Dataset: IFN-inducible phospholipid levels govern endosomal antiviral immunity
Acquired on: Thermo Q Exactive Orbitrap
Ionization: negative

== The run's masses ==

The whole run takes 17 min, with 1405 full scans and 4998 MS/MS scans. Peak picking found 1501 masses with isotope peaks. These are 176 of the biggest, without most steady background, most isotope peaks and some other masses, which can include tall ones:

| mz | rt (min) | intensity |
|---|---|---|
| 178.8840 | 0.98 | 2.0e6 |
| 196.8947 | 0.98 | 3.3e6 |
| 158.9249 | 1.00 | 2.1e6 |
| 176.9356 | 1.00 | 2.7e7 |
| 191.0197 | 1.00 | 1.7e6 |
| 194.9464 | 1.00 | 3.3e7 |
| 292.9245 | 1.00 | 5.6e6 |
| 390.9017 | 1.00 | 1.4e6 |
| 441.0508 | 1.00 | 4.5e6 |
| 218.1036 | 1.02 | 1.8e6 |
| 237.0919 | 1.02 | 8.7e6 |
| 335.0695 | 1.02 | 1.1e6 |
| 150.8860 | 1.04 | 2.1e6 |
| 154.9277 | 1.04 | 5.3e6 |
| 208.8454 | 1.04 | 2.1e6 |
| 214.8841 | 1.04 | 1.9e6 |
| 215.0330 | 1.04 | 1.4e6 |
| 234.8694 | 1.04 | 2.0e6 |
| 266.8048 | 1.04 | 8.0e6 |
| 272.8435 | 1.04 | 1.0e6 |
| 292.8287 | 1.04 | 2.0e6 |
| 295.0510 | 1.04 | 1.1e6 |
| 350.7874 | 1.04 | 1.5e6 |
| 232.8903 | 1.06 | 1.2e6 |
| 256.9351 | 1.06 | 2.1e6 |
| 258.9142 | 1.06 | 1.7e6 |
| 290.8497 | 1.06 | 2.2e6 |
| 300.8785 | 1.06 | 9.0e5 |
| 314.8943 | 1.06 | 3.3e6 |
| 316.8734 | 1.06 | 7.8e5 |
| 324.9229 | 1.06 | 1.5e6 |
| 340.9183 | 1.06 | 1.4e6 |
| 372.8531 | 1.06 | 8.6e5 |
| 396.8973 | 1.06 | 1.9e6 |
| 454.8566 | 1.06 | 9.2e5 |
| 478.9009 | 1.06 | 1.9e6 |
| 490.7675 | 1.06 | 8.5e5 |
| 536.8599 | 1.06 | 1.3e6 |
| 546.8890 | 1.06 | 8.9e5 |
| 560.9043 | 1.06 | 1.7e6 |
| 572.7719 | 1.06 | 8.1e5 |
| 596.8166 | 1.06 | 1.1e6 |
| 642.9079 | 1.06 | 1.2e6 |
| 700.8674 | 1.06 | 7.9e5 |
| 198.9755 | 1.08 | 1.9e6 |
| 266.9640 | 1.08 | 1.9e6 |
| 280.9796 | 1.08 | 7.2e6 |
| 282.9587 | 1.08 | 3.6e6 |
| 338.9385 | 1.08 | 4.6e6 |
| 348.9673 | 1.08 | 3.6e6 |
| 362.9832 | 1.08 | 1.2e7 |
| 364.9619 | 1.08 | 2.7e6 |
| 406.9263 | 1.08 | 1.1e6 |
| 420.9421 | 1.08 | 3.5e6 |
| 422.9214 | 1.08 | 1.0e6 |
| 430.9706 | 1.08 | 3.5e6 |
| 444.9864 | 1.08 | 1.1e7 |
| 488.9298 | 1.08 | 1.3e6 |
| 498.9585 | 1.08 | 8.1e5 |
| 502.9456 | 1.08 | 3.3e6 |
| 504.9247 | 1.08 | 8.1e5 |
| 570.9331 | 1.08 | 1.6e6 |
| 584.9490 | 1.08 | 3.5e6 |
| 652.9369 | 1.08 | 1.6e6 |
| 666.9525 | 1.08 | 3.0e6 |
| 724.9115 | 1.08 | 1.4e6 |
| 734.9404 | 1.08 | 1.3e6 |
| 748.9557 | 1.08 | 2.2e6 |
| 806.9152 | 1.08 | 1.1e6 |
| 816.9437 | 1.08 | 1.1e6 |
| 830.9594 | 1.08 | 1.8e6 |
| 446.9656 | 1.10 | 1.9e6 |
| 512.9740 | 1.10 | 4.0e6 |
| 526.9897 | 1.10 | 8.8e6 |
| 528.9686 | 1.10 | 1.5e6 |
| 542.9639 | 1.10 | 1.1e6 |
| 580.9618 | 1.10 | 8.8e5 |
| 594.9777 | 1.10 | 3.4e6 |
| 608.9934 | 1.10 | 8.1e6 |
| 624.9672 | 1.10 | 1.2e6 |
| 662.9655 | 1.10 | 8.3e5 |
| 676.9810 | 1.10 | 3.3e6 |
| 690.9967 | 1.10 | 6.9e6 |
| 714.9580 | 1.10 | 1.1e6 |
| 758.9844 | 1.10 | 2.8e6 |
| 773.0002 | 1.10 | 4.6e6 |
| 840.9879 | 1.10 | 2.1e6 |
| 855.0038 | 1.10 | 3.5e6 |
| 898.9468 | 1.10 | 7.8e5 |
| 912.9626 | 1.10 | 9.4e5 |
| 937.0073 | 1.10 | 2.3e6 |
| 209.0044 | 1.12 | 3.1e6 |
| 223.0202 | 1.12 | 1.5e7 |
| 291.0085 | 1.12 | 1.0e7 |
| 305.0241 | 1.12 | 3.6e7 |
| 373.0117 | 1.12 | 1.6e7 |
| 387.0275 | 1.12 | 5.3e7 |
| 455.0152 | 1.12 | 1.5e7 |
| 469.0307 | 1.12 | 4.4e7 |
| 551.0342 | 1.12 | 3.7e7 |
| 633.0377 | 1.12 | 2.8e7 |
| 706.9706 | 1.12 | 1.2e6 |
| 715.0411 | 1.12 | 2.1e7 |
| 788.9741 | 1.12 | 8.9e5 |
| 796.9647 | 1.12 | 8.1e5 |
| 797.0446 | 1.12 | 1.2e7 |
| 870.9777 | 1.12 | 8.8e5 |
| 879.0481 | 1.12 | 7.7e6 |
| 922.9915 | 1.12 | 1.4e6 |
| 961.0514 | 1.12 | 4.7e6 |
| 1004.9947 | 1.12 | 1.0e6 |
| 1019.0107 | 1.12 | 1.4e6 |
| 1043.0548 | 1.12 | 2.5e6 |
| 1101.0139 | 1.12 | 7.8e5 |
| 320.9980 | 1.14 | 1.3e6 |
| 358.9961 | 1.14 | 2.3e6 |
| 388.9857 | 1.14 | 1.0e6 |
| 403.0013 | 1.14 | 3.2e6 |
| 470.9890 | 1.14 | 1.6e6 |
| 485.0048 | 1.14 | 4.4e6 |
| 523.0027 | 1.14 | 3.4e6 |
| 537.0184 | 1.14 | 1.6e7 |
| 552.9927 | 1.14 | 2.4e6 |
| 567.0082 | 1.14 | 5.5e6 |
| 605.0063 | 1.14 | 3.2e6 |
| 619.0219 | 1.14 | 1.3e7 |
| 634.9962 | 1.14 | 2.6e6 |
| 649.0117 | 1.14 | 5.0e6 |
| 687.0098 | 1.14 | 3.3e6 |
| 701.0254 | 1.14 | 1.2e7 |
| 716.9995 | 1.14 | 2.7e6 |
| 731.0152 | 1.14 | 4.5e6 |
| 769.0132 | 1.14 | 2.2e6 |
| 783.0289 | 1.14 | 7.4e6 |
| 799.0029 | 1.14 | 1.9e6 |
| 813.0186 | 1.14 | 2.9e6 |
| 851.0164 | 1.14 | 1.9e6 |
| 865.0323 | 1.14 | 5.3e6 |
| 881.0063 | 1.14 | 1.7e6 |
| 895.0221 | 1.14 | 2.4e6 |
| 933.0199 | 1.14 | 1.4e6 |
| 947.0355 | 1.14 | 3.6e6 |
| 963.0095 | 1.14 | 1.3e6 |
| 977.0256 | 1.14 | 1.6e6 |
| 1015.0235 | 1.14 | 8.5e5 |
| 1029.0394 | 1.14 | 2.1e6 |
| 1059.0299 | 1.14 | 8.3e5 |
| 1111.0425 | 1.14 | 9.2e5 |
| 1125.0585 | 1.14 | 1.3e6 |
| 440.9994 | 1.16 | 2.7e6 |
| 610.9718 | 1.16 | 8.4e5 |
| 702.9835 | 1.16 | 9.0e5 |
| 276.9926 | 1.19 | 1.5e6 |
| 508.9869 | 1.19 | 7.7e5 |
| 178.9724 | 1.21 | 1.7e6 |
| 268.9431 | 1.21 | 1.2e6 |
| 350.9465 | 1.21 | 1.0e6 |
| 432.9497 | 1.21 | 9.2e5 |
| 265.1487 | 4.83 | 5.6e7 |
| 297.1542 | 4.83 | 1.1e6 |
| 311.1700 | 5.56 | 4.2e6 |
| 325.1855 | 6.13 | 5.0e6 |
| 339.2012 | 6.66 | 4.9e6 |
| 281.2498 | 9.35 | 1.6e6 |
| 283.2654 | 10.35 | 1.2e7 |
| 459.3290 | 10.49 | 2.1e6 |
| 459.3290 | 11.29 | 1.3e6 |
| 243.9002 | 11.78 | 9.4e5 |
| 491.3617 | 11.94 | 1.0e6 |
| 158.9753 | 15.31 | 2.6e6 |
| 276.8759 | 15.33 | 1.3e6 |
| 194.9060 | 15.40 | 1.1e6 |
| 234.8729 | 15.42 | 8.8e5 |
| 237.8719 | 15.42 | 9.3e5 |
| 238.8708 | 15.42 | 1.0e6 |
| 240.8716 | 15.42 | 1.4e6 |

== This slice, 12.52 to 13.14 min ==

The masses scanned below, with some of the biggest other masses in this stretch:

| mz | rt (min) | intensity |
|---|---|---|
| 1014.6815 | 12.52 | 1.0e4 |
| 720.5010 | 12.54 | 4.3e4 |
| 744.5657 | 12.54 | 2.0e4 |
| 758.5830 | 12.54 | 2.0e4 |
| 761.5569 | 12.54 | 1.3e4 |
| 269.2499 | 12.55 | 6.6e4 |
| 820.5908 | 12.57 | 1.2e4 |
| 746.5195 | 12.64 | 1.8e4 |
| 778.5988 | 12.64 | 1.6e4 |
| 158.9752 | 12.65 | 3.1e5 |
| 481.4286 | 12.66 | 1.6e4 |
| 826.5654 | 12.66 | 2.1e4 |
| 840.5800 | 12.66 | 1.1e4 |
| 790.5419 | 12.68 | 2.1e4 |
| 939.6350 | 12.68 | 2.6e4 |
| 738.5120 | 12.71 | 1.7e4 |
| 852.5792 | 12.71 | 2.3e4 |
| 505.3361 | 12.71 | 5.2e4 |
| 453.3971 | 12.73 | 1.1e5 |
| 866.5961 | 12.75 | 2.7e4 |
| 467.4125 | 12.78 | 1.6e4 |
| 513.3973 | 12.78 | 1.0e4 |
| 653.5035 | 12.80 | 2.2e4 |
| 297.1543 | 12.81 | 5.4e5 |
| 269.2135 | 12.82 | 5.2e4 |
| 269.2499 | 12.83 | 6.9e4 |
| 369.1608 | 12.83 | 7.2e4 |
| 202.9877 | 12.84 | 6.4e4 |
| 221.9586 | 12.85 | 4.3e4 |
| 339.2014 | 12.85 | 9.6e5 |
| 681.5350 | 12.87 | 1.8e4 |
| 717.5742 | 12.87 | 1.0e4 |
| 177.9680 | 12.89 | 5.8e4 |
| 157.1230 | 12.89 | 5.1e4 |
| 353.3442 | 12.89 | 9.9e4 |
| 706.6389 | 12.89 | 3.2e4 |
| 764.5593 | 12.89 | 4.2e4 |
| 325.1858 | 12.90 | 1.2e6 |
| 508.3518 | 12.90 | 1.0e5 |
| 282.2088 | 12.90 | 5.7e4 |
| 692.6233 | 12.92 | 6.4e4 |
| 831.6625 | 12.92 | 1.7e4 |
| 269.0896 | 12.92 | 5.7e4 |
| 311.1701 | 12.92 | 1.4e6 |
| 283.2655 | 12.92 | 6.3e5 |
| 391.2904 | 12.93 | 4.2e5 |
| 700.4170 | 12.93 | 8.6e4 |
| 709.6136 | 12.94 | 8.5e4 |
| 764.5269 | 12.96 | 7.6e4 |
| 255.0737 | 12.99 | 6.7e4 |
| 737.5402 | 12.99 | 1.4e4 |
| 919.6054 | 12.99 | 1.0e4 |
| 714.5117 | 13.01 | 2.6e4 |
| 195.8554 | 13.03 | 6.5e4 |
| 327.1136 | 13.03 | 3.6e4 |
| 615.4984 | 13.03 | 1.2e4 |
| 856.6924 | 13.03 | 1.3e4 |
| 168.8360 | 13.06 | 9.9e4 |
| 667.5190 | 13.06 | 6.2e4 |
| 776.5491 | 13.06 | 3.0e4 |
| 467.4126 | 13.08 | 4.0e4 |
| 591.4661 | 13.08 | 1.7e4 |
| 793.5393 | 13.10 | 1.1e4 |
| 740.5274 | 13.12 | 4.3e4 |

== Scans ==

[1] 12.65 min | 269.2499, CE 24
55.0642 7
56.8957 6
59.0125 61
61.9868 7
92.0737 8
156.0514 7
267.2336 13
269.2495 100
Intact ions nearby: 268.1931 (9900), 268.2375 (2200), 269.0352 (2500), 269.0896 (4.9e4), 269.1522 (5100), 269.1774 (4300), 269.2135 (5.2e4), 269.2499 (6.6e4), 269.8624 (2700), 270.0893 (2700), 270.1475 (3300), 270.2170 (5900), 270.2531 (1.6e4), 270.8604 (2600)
Ion formula C17H33O2-; adduct and structure open.
Annotated peaks:
  59.0125 = C2H3O2-
  269.2495 = precursor

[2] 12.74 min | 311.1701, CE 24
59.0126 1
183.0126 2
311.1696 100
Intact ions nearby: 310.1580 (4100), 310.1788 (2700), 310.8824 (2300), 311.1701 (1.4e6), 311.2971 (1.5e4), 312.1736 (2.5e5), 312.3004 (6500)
C17H27O3S-; most likely C17H28O3S as [M-H]-. No structure assigned. Class: Benzene and substituted derivatives. A better scan would help confirm this.
Annotated peaks:
  59.0126 = C2H3O2-
  183.0126 = C8H7O3S-
  311.1696 = precursor

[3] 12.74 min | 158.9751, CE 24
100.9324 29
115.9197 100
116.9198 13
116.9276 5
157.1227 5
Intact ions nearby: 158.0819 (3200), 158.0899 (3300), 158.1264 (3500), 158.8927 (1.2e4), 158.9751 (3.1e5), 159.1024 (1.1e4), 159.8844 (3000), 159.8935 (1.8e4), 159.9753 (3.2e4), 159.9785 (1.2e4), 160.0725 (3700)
Likely inorganic or metal-containing ion.

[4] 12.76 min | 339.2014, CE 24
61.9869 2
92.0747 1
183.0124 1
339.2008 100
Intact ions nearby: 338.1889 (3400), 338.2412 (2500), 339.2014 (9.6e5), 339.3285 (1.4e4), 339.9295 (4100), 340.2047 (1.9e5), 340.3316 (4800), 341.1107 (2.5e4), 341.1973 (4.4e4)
Best ion formula, uncertain: C19H31O3S-. A better scan would help confirm this.

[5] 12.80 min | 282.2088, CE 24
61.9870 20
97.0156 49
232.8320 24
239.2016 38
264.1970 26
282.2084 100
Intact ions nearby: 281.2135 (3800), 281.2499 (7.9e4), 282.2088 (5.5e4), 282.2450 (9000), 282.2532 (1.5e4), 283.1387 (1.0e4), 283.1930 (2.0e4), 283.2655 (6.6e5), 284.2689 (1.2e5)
Best ion formula, uncertain: C16H28NO3-.
Annotated peaks:
  239.2016 = C15H27O2-
  264.1970 = C16H26NO2-
  282.2084 = precursor

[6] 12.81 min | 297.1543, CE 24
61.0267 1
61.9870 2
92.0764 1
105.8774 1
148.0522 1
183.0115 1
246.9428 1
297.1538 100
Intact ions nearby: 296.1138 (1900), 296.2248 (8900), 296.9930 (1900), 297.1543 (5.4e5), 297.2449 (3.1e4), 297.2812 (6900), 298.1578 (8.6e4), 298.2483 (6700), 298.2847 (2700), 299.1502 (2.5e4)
Ion formula C16H25O3S-; adduct and structure open.

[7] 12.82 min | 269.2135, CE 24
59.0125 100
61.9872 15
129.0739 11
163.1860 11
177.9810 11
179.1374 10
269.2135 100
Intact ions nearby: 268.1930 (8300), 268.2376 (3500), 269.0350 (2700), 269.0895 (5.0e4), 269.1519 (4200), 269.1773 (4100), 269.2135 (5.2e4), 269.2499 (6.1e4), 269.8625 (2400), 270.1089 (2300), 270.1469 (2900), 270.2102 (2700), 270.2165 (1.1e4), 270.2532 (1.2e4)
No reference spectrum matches. Ranked ion formulas (unconfirmed): C16H29O3- 0.32. The spectrum may be mixed.

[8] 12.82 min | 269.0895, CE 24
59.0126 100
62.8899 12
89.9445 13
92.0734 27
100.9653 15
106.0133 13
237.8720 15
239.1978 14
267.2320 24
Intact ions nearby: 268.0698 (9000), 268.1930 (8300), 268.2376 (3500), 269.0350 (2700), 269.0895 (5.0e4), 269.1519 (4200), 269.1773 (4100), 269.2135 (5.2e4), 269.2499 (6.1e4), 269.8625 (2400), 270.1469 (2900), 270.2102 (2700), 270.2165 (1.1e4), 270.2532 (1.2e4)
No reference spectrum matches. Ranked ion formulas (unconfirmed): C10H13N4O5- 0.21. The spectrum may be mixed.

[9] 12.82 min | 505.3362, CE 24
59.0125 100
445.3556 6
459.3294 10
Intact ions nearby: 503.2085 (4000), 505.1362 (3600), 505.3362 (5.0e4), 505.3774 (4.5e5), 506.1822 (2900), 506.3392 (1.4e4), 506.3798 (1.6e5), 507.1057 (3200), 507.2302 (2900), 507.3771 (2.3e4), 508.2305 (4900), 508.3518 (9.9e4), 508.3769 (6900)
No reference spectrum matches. No formula scored well. The spectrum may be mixed.

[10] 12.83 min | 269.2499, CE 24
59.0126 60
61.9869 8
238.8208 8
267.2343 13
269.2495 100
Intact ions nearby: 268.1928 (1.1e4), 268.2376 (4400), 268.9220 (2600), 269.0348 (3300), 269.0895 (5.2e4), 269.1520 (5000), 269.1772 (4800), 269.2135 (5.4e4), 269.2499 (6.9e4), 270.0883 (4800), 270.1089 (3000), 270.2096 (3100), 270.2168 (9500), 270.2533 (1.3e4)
Best ion formula, uncertain: C17H33O2-. The spectrum may be mixed.
Annotated peaks:
  59.0126 = C2H3O2-
  269.2495 = precursor

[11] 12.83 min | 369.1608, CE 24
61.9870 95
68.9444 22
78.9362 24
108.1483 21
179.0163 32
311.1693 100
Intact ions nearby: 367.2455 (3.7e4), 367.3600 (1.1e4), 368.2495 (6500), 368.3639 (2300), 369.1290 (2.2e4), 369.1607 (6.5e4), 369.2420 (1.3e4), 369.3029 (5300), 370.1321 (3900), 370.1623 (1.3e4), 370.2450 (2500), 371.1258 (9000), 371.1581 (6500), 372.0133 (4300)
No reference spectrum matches. Ranked ion formulas (unconfirmed): C21H22FN2O3- 0.11.

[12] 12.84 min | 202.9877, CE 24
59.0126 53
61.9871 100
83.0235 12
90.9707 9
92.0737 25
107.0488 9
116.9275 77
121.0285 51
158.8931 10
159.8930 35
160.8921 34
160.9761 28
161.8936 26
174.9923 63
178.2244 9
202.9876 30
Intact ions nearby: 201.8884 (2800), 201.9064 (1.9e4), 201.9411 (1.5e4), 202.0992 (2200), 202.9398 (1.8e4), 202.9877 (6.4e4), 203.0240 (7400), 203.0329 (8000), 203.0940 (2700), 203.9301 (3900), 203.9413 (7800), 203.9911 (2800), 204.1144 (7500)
Likely inorganic or metal-containing ion. A better scan would help confirm this.

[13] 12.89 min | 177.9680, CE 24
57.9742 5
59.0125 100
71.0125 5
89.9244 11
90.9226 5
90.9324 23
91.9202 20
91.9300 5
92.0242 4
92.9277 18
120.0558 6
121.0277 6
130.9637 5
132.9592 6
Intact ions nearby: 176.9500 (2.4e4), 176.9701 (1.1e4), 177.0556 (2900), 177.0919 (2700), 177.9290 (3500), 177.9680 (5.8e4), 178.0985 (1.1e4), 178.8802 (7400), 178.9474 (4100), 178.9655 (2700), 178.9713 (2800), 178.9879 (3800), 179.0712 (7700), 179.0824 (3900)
Likely inorganic or metal-containing ion.

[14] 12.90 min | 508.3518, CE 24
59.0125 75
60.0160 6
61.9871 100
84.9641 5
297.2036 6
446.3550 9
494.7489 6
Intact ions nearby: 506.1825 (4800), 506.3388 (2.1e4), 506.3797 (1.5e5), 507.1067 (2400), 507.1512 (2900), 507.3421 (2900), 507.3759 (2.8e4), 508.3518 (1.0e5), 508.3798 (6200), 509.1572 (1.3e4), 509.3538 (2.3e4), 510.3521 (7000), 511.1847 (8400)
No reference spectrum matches. No formula scored well.

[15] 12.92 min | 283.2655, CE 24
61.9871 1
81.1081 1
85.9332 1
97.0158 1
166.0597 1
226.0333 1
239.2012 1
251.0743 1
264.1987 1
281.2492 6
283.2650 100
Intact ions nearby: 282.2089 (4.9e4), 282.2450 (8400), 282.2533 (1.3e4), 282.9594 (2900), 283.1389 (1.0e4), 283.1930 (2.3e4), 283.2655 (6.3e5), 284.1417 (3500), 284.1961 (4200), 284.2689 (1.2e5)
Ion formula C18H35O2-; adduct and structure open. A better scan would help confirm this.

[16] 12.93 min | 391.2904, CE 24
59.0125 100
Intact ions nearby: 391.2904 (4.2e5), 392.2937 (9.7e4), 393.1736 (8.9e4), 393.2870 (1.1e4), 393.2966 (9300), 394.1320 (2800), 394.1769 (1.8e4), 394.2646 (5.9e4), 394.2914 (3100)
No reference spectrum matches. Ranked ion formulas (unconfirmed): C21H43O4S- 0.17.

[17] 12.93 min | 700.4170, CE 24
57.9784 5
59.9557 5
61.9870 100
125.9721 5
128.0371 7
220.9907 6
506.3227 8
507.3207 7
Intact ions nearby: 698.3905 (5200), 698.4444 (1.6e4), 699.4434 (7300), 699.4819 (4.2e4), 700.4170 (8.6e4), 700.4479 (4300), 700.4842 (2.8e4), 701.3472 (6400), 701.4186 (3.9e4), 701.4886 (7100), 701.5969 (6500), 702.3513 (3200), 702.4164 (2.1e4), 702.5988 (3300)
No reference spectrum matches. Ranked ion formulas (unconfirmed): C36H63NO10P- 0.33.

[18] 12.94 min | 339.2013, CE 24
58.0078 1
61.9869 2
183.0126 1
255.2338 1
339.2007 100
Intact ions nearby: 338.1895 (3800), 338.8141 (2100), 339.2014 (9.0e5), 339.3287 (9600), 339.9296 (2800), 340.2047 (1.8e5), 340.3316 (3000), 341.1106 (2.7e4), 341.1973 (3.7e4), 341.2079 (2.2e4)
Best ion formula, uncertain: C19H31O3S-. A better scan would help confirm this.

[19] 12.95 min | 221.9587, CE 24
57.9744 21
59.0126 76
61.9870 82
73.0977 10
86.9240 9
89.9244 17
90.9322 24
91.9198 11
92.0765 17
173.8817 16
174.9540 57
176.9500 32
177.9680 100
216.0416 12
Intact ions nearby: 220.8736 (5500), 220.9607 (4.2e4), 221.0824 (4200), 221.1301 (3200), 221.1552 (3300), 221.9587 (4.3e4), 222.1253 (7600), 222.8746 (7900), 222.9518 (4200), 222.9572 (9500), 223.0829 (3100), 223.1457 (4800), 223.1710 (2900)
Likely inorganic or metal-containing ion.

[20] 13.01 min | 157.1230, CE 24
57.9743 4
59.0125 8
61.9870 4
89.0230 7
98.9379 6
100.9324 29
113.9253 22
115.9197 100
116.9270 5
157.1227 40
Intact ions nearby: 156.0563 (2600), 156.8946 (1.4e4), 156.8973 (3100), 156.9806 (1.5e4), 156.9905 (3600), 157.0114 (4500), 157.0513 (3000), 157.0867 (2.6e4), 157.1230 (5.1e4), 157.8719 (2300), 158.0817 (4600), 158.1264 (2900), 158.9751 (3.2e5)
Best ion formula, uncertain: C9H17O2-. Much of the strong signal is not assigned to this ion. The spectrum may be mixed.

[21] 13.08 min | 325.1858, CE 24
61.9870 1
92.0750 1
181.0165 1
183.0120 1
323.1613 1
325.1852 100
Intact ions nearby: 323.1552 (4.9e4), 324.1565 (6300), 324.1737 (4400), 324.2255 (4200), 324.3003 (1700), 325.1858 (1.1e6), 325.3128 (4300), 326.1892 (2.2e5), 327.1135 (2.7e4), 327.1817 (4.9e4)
Ion formula C18H29O3S-; adduct and structure open.

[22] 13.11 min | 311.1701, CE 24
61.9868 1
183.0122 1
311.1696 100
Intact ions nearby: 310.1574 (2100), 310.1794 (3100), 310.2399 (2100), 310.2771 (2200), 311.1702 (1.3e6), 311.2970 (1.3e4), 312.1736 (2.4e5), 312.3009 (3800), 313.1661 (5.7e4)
Ion formula C17H27O3S-; adduct and structure open. Class: Benzene and substituted derivatives. A better scan would help confirm this.
Annotated peaks:
  183.0122 = C8H7O3S-
  311.1696 = precursor

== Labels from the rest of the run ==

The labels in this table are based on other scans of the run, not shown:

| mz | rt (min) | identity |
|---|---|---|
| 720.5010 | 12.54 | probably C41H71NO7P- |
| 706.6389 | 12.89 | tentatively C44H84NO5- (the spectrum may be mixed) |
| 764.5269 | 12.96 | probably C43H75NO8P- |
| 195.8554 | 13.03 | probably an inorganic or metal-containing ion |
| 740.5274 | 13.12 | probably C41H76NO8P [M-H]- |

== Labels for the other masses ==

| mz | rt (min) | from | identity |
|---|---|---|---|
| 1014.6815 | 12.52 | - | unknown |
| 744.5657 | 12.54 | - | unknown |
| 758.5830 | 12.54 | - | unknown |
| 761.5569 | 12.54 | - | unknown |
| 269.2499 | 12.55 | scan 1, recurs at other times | C17H33O2- (perhaps background, or a peak's tail) |
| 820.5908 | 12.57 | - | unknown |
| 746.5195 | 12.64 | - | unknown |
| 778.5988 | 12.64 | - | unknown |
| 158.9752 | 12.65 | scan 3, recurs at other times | probably an inorganic or metal-containing ion (perhaps background, or a peak's tail) |
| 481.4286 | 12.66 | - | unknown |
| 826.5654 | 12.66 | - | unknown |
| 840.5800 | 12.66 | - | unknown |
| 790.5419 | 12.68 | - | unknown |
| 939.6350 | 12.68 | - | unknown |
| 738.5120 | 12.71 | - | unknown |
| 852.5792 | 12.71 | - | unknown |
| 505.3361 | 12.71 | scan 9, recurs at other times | unknown (perhaps background, or a peak's tail) |
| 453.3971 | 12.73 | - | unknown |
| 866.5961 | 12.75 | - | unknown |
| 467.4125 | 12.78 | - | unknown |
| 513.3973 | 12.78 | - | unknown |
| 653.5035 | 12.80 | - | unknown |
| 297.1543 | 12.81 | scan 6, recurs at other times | probably C16H25O3S- (perhaps background, or a peak's tail) |
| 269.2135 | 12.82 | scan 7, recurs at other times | unknown (perhaps background, or a peak's tail) |
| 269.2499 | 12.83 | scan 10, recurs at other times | tentatively C17H33O2- (the spectrum may be mixed) (perhaps background, or a peak's tail) |
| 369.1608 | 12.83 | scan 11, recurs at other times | unknown (perhaps background, or a peak's tail) |
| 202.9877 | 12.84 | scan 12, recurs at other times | probably an inorganic or metal-containing ion (perhaps background, or a peak's tail) |
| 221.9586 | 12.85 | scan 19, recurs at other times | probably an inorganic or metal-containing ion (perhaps background, or a peak's tail) |
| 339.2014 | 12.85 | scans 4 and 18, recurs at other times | tentatively C19H31O3S- (perhaps background, or a peak's tail) |
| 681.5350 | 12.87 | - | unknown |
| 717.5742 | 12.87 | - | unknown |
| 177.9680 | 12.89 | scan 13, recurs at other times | probably an inorganic or metal-containing ion (perhaps background, or a peak's tail) |
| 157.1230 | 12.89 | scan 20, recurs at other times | tentatively C9H17O2- (the spectrum may be mixed) (perhaps background, or a peak's tail) |
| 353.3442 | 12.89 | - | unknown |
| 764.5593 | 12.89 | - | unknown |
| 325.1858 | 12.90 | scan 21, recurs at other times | probably C18H29O3S- (perhaps background, or a peak's tail) |
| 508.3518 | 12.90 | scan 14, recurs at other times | unknown (perhaps background, or a peak's tail) |
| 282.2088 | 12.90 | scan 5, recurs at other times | tentatively C16H28NO3- (perhaps background, or a peak's tail) |
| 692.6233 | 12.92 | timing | probably [M+HCOO]- of the molecule that gives 706.6389 (tentatively C42H81NO3) |
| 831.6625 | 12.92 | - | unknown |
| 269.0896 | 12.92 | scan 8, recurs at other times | unknown (perhaps background, or a peak's tail) |
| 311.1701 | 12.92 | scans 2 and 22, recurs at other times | probably C17H28O3S [M-H]- (perhaps background, or a peak's tail) |
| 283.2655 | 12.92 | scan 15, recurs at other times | probably C18H35O2- (perhaps background, or a peak's tail) |
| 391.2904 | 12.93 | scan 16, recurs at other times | unknown (perhaps background, or a peak's tail) |
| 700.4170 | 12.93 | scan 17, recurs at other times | unknown (perhaps background, or a peak's tail) |
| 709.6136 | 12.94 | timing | probably [M+NO3]- of the molecule that gives 706.6389 (tentatively C42H81NO3) |
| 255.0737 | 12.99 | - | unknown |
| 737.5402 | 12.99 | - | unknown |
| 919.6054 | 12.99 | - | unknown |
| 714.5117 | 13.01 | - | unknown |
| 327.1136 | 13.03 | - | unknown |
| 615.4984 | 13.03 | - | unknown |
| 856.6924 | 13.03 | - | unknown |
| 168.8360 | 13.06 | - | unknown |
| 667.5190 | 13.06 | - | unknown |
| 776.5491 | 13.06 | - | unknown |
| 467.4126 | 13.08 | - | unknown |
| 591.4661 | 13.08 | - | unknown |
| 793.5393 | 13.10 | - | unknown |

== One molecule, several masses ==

- At 12.89 min, 3 masses probably come from one molecule, C42H81NO3: 706.6389 [M+CH3COO]-, 692.6233 [M+HCOO]- and 709.6136 [M+NO3]-.